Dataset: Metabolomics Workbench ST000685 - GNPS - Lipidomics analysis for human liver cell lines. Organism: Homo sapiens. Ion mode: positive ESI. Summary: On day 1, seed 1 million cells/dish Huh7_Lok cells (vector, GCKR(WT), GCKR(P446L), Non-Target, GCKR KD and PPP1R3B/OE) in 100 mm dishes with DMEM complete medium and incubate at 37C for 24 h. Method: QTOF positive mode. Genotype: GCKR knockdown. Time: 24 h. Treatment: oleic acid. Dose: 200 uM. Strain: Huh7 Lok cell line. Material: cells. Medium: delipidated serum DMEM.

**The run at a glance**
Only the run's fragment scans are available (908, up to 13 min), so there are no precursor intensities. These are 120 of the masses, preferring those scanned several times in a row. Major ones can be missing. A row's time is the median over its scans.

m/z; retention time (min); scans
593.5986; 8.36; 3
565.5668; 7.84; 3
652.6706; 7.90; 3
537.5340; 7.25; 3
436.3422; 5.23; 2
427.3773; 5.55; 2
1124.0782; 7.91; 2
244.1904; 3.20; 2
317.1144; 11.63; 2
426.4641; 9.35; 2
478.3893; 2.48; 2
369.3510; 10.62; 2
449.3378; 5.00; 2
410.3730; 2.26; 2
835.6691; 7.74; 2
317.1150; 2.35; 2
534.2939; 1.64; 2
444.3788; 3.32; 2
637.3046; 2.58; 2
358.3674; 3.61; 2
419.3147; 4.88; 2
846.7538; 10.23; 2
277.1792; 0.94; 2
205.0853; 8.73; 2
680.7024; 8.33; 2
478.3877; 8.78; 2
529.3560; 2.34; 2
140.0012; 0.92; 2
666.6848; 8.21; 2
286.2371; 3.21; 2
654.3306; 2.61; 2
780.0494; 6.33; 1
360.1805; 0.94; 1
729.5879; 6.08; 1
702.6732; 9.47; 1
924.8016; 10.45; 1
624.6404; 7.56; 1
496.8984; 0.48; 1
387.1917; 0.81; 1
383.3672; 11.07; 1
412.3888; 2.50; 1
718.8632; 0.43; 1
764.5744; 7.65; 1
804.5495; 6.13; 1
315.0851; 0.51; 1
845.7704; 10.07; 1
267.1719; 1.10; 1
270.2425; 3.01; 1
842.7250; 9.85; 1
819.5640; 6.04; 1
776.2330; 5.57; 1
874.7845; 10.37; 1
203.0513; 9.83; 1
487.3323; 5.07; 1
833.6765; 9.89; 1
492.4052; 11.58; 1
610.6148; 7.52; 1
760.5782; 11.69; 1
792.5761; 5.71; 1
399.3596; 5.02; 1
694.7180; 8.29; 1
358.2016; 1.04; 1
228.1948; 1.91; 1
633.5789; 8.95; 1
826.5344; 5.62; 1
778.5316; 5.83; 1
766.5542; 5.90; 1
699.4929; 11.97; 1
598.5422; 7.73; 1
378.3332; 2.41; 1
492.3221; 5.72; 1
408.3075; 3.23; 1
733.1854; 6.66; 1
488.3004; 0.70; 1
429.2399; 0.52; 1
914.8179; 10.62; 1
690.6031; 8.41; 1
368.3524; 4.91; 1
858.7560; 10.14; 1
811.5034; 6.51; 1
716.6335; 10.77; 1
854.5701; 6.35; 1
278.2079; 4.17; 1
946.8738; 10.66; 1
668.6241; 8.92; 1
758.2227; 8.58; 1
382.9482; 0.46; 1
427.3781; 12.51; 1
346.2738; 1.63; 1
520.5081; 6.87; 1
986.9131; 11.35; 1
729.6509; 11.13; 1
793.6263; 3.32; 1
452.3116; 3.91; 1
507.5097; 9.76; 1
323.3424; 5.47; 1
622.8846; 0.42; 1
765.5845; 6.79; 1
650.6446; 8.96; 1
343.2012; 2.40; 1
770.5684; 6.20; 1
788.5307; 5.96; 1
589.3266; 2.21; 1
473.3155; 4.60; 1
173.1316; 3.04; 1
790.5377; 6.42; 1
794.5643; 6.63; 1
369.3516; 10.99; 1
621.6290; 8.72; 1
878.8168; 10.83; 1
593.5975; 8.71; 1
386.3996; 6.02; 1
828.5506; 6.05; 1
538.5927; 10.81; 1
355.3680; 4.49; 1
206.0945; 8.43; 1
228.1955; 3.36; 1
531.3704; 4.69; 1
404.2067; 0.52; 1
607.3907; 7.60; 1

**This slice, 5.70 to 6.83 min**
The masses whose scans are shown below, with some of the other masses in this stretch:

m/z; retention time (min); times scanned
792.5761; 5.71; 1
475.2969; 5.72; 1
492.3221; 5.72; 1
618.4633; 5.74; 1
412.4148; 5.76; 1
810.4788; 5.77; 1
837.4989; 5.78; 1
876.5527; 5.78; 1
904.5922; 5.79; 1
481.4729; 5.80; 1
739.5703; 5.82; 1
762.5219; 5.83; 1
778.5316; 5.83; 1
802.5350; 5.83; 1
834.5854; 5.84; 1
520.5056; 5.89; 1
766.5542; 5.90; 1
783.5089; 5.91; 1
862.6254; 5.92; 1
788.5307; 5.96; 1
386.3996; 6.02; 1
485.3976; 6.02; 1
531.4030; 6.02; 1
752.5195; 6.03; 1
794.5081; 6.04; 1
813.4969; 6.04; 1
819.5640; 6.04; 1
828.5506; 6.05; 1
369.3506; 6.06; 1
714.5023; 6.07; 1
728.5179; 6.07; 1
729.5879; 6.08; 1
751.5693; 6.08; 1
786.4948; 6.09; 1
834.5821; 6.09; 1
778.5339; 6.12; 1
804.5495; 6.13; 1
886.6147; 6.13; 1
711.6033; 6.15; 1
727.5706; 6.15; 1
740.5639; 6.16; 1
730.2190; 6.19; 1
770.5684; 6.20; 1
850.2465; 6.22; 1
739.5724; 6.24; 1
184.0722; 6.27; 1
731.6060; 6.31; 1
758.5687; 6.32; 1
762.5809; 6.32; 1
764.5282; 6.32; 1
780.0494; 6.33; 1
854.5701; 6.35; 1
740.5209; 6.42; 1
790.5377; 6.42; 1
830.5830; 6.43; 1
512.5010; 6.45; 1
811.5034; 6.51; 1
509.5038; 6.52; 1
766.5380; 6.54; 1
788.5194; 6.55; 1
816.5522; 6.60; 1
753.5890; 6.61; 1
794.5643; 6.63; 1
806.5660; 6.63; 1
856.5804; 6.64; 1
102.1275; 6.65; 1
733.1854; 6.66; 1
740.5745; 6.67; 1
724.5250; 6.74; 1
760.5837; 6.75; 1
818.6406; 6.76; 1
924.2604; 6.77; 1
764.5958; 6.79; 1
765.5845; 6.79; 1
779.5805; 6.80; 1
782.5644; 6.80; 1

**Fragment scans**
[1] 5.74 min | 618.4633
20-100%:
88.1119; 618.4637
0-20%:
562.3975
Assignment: Ion formula probably C32H68NNaO6P+. What was isolated is the M+2 isotope of that ion. Confidence 0.51.

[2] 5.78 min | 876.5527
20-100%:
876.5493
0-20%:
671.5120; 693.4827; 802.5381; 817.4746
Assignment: C50H80NNaO8P+; most likely C50H80NO8P as [M+Na]+. No structure assigned. This scan alone may not settle the call. Confidence 0.78.
Peak formulas, by exact mass: 817.4746 C47H71NaO8P+; 876.5493 C50H80NNaO8P+ precursor

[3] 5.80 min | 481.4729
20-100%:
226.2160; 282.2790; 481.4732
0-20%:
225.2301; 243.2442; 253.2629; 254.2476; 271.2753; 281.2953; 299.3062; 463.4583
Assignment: C30H61N2O2+; most likely C30H60N2O2 as [M+H]+. No structure assigned. Confidence 0.95.
Possible structures for C30H60N2O2 [M+H]+ (probability): CCCCCCCCCCCCCCCC(=O)NCCNC(=O)CCCCCCCCCCC (in silico) 18%; not listed 82%
Peak formulas, by exact mass: 226.2160 C14H28NO+; 243.2442 C14H31N2O+; 253.2629 C16H33N2+; 254.2476 C16H32NO+; 271.2753 C16H35N2O+; 281.2953 C18H37N2+; 282.2790 C18H36NO+; 299.3062 C18H39N2O+; 463.4583 C30H59N2O+; 481.4732 C30H61N2O2+ precursor

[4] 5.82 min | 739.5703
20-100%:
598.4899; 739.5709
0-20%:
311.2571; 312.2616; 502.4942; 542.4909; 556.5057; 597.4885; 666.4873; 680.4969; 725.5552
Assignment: Likely the lipid SM 35:1;O2 (C40H81N2O6P, [M+Na]+). This scan alone may not settle the call. Confidence 0.82.
Peak formulas, by exact mass: 542.4909 C34H65NNaO2+; 598.4899 C33H70NNaO4P+; 680.4969 C37H72NNaO6P+; 725.5552 C39H79N2NaO6P+; 739.5709 C40H81N2NaO6P+ precursor

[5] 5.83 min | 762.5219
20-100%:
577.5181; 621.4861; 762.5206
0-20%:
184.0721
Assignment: Composition C40H77NO10P+; not identified further. Confidence 1.00. Class: Glycerophospholipids.
Peak formulas, by exact mass: 184.0721 C5H15NO4P+; 577.5181 C37H69O4+; 621.4861 C34H70O7P+; 762.5206 C40H77NO10P+ precursor

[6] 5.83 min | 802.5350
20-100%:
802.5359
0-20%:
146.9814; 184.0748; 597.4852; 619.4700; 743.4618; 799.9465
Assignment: Likely the lipid PC 36:5 (C44H78NO8P, [M+Na]+). Confidence 0.86.
Peak formulas, by exact mass: 146.9814 C2H5NaO4P+; 184.0748 C12H10NO+; 743.4618 C41H69NaO8P+; 802.5359 C44H78NNaO8P+ precursor

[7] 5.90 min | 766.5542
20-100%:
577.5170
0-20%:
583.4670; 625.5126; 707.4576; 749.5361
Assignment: PG 34:1, C40H77O10P, [M+NH4]+; phosphatidylglycerol (or its isomer BMP) by its class-specific fragments.
Peak formulas, by exact mass: 577.5170 C37H69O4+; 625.5126 C34H74O7P+; 749.5361 C40H78O10P+

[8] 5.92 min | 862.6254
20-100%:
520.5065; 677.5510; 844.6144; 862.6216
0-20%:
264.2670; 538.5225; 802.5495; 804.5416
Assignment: C46H88NO13+; most likely C46H87NO13 as [M+H]+. No structure assigned. Confidence 0.97. Class: Sphingolipids.
Peak formulas, by exact mass: 264.2670 C18H34N+; 520.5065 C34H66NO2+; 538.5225 C34H68NO3+; 677.5510 C38H77O9+; 804.5416 C42H78NO13+; 844.6144 C46H86NO12+; 862.6216 C46H88NO13+ precursor

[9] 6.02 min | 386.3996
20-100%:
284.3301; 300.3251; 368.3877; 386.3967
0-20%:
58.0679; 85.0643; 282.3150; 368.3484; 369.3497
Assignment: Composition C24H52NO2+; not identified further. Confidence 0.99.
Peak formulas, by exact mass: 85.0643 C5H9O+; 282.3150 C19H40N+; 284.3301 C19H42N+; 300.3251 C19H42NO+; 368.3877 C24H50NO+; 386.3967 C24H52NO2+ precursor

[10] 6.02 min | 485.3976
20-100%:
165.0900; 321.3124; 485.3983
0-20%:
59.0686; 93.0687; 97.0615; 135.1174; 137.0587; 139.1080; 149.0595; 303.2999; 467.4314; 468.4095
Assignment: Ion formula probably C32H53O3+. Confidence 0.66.
Peak formulas, by exact mass: 93.0687 C7H9+; 135.1174 C10H15+; 137.0587 C8H9O2+; 149.0595 C9H9O2+; 165.0900 C10H13O2+; 321.3124 C22H41O+; 485.3983 C32H53O3+ precursor

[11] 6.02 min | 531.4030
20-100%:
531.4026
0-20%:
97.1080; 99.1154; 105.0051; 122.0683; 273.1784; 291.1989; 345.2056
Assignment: Ion formula probably C33H55O5+. The call may need more than this one scan.

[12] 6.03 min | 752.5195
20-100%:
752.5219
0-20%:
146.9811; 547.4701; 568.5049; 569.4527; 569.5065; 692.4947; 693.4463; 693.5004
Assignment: C40H76NNaO8P+; most likely C40H76NO8P as [M+Na]+. No structure assigned. Confidence 0.96. Class: Glycerophospholipids.
Peak formulas, by exact mass: 146.9811 C2H5NaO4P+; 692.4947 C38H72NNaO6P+; 693.4463 C37H67NaO8P+; 752.5219 C40H76NNaO8P+ precursor

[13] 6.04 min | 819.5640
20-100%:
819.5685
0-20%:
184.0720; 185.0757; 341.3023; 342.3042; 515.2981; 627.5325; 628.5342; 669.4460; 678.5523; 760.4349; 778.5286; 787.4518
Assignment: Ion formula probably C46H80N2O8P+. Confidence 0.66.
Peak formulas, by exact mass: 184.0720 C5H15NO4P+; 341.3023 C21H41O3+; 778.5286 C43H75N2O8P+•; 819.5685 C46H80N2O8P+ precursor

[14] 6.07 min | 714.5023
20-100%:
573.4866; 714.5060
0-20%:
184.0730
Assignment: Composition C39H73NO8P+; not identified further. Confidence 1.00. Class: Glycerophospholipids.
Peak formulas, by exact mass: 184.0730 C5H15NO4P+; 573.4866 C37H65O4+; 714.5060 C39H73NO8P+ precursor

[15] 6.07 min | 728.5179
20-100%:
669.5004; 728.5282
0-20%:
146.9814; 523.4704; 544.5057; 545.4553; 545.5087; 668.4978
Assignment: Ion formula probably C38H76NNaO8P+. Confidence 0.73. Class: Glycerophospholipids. This scan alone may not settle the call.
Peak formulas, by exact mass: 146.9814 C2H5NaO4P+; 668.4978 C36H72NNaO6P+

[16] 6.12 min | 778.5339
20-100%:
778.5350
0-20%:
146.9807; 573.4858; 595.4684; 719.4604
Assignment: Ion formula probably C42H78NNaO8P+. Confidence 0.51.
Peak formulas, by exact mass: 146.9807 C2H5NaO4P+; 719.4604 C39H69NaO8P+; 778.5350 C42H78NNaO8P+ precursor

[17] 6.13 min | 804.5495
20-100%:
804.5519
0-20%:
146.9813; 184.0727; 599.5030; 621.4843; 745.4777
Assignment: C44H80NNaO8P+; most likely C44H80NO8P as [M+Na]+. No structure assigned. Confidence 0.74.
Peak formulas, by exact mass: 146.9813 C2H5NaO4P+; 745.4777 C41H71NaO8P+; 804.5519 C44H80NNaO8P+ precursor

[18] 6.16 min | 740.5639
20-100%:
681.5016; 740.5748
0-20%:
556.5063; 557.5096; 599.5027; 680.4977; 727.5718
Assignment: Ion formula probably C42H79NO7P+. This scan alone may not settle the call. Confidence 0.59.
Peak formulas, by exact mass: 556.5063 C37H66NO2+; 599.5027 C39H67O4+; 680.4977 C39H71NO6P+

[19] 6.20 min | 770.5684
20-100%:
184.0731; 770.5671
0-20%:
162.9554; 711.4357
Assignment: Ion formula probably C43H81NO8P+. This scan alone may not settle the call. Confidence 0.78.
Peak formulas, by exact mass: 184.0731 C5H15NO4P+; 770.5671 C43H81NO8P+ precursor

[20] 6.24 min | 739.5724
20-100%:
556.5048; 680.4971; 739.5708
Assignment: C40H81N2NaO6P+; most likely C40H81N2O6P as [M+Na]+. No structure assigned. Confidence 0.89. Class: Sphingolipids.
Peak formulas, by exact mass: 680.4971 C37H72NNaO6P+; 739.5708 C40H81N2NaO6P+ precursor

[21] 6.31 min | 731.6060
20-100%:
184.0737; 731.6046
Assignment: Composition C41H84N2O6P+; not identified further. Confidence 0.98.
Peak formulas, by exact mass: 184.0737 C5H15NO4P+; 731.6046 C41H84N2O6P+ precursor

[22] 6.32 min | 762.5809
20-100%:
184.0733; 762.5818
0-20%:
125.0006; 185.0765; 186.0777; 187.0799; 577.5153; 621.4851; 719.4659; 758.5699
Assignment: Ion formula probably C43H82NNaO6P+. This ion alone may not settle the call. Confidence 0.81.

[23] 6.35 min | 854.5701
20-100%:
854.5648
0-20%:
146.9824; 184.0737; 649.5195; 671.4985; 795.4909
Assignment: C48H82NNaO8P+; most likely C48H82NO8P as [M+Na]+. No structure assigned. Confidence 0.90. Class: Glycerophospholipids.
Peak formulas, by exact mass: 146.9824 C2H5NaO4P+; 795.4909 C45H73NaO8P+; 854.5648 C48H82NNaO8P+ precursor

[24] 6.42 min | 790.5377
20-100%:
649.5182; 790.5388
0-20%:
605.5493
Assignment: Ion formula probably C45H77NO8P+. Confidence 0.89.
Peak formulas, by exact mass: 605.5493 C39H73O4+; 649.5182 C43H69O4+; 790.5388 C45H77NO8P+ precursor

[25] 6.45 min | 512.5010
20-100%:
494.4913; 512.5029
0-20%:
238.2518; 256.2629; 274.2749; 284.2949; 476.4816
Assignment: Likely the lipid Cer 32:0;O2 (C32H65NO3, [M+H]+). Confidence 0.80.
Peak formulas, by exact mass: 238.2518 C16H32N+; 256.2629 C16H34NO+; 274.2749 C16H36NO2+; 284.2949 C18H38NO+; 476.4816 C32H62NO+; 494.4913 C32H64NO2+; 512.5029 C32H66NO3+ precursor

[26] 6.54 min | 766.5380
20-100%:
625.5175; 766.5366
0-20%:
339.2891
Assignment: Composition C43H77NO8P+; not identified further. Confidence 1.00.
Peak formulas, by exact mass: 339.2891 C21H39O3+; 625.5175 C41H69O4+; 766.5366 C43H77NO8P+ precursor

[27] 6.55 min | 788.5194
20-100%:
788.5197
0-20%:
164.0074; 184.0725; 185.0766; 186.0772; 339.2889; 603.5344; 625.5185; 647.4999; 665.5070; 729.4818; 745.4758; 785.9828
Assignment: Ion formula probably C43H76NNaO8P+. Confidence 0.66.
Peak formulas, by exact mass: 164.0074 C2H8NNaO4P+; 745.4758 C41H71NaO8P+; 788.5197 C43H76NNaO8P+ precursor

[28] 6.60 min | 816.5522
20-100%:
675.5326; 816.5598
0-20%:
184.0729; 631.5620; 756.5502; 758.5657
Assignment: Precursor ion composition C47H79NO8P+; no structure assigned.
Peak formulas, by exact mass: 184.0729 C5H15NO4P+; 631.5620 C41H75O4+; 675.5326 C45H71O4+; 816.5598 C47H79NO8P+ precursor

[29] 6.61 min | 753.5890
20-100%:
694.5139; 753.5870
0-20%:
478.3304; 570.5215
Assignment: Likely the lipid SM 36:1;O2 (C41H83N2O6P, [M+Na]+). Confidence 0.80.
Peak formulas, by exact mass: 478.3304 C24H49NO6P+; 694.5139 C38H74NNaO6P+; 753.5870 C41H83N2NaO6P+ precursor

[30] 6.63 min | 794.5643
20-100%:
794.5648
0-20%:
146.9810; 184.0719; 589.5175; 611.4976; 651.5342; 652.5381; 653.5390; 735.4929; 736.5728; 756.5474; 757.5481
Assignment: Composition C43H82NNaO8P+; not identified further. Confidence 0.91.
Peak formulas, by exact mass: 146.9810 C2H5NaO4P+; 735.4929 C40H73NaO8P+; 794.5648 C43H82NNaO8P+ precursor

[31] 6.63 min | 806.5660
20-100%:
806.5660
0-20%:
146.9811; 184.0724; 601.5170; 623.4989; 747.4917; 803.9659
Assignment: Likely the lipid PC 36:3 (C44H82NO8P, [M+Na]+). Confidence 0.83.
Peak formulas, by exact mass: 146.9811 C2H5NaO4P+; 747.4917 C41H73NaO8P+; 806.5660 C44H82NNaO8P+ precursor

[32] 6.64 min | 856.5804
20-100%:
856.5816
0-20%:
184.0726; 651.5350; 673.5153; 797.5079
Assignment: C48H84NNaO8P+; most likely C48H84NO8P as [M+Na]+. No structure assigned. Confidence 0.88.
Peak formulas, by exact mass: 797.5079 C45H75NaO8P+; 856.5816 C48H84NNaO8P+ precursor

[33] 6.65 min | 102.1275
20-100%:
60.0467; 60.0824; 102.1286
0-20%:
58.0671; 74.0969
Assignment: Ion formula probably C6H16N+.

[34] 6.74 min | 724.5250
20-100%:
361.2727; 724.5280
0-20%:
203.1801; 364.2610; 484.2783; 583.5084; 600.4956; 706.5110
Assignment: A weak lead: PE O-36:5, C41H74NO7P, [M+H]+. Confidence 0.59.
Peak formulas, by exact mass: 203.1801 C15H23+; 361.2727 C23H37O3+; 484.2783 C25H43NO6P+; 583.5084 C39H67O3+; 600.4956 C38H66NO4+; 706.5110 C41H73NO6P+; 724.5280 C41H75NO7P+ precursor

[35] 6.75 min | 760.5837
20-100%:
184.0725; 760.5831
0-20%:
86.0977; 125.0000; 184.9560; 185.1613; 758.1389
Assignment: Lipid: PC 34:1 (C42H82NO8P, [M+H]+).
Peak formulas, by exact mass: 125.0000 C2H6O4P+; 184.0725 C5H15NO4P+; 760.5831 C42H83NO8P+ precursor

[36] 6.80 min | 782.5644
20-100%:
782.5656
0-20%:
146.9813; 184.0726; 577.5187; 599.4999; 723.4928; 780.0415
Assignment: Appears at about the same time as scan 35, and together they fit one molecule, C42H82NO8P, as [M+H]+ there and [M+Na]+ here. So this ion is probably C42H82NNaO8P+.
Peak formulas, by exact mass: 146.9813 C2H5NaO4P+; 723.4928 C39H73NaO8P+; 782.5656 C42H82NNaO8P+ precursor

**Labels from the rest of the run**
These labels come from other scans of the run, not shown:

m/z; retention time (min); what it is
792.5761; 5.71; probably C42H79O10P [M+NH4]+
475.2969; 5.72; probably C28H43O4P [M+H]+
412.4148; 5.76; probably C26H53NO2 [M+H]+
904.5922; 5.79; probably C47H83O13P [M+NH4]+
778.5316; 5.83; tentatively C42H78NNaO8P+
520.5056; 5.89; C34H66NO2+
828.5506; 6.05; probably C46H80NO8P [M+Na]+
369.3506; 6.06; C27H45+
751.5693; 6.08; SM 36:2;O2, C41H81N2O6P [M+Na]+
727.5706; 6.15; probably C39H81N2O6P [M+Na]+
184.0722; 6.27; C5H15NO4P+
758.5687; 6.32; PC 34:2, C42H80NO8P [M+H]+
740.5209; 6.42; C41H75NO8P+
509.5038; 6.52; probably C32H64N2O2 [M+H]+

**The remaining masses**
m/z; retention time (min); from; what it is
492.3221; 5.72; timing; probably [M+NH4]+ of the molecule that gives 475.2969 (C28H43O4P)
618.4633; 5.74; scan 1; perhaps an isotope peak of C32H68NNaO6P+
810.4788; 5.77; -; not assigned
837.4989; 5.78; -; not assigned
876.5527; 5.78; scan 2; probably C50H80NO8P [M+Na]+
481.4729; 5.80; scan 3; probably C30H60N2O2 [M+H]+
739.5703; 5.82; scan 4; likely SM 35:1;O2, C40H81N2O6P [M+Na]+
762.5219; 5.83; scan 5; C40H77NO10P+
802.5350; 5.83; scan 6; likely PC 36:5, C44H78NO8P [M+Na]+
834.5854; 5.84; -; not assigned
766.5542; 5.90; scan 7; PG 34:1 or its isomer BMP, C40H77O10P [M+NH4]+
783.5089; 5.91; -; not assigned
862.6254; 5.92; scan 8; probably C46H87NO13 [M+H]+
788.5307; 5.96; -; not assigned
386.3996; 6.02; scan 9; C24H52NO2+
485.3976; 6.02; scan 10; tentatively C32H53O3+
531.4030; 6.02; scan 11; tentatively C33H55O5+
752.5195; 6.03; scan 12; probably C40H76NO8P [M+Na]+
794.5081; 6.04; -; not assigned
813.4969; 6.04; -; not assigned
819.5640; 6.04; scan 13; tentatively C46H80N2O8P+
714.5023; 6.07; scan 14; C39H73NO8P+
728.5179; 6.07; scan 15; tentatively C38H76NNaO8P+
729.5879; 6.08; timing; probably [M+H]+ of the molecule that gives 751.5693 (SM 36:2;O2)
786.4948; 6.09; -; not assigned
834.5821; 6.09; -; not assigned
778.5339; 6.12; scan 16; tentatively C42H78NNaO8P+
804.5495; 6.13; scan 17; probably C44H80NO8P [M+Na]+
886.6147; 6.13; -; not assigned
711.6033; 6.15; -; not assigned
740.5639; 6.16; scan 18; tentatively C42H79NO7P+
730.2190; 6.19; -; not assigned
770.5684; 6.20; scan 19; tentatively C43H81NO8P+
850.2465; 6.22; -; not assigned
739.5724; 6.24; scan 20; probably C40H81N2O6P [M+Na]+
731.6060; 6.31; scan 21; C41H84N2O6P+
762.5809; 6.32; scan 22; tentatively C43H82NNaO6P+
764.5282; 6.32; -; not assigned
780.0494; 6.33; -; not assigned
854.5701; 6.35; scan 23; probably C48H82NO8P [M+Na]+
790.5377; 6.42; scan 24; tentatively C45H77NO8P+
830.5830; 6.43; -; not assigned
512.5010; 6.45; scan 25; likely Cer 32:0;O2, C32H65NO3 [M+H]+
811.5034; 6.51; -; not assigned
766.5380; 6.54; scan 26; C43H77NO8P+
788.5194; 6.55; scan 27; tentatively C43H76NNaO8P+
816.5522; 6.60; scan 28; C47H79NO8P+
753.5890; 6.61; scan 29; likely SM 36:1;O2, C41H83N2O6P [M+Na]+
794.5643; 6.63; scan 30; C43H82NNaO8P+
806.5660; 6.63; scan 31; likely PC 36:3, C44H82NO8P [M+Na]+
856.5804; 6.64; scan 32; probably C48H84NO8P [M+Na]+
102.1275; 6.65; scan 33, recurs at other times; tentatively C6H16N+ (perhaps background, or a peak's tail)
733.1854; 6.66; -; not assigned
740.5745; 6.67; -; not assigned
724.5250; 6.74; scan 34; tentatively PE O-36:5, C41H74NO7P [M+H]+
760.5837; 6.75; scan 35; PC 34:1, C42H82NO8P [M+H]+
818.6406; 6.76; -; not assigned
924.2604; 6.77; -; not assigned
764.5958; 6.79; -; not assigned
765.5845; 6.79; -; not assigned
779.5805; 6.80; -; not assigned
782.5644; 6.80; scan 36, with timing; probably [M+Na]+ of the molecule that gives 760.5837 (PC 34:1)

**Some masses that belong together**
- At 5.72 min, 2 masses probably come from one molecule, C28H43O4P: 475.2969 [M+H]+ and 492.3221 [M+NH4]+.
- At 6.08 min, 2 masses probably come from one molecule, SM 36:2;O2 (C41H81N2O6P): 751.5693 [M+Na]+ and 729.5879 [M+H]+.
- At 6.75 min, 2 masses probably come from one molecule, PC 34:1 (C42H82NO8P): 760.5837 [M+H]+ and 782.5644 [M+Na]+.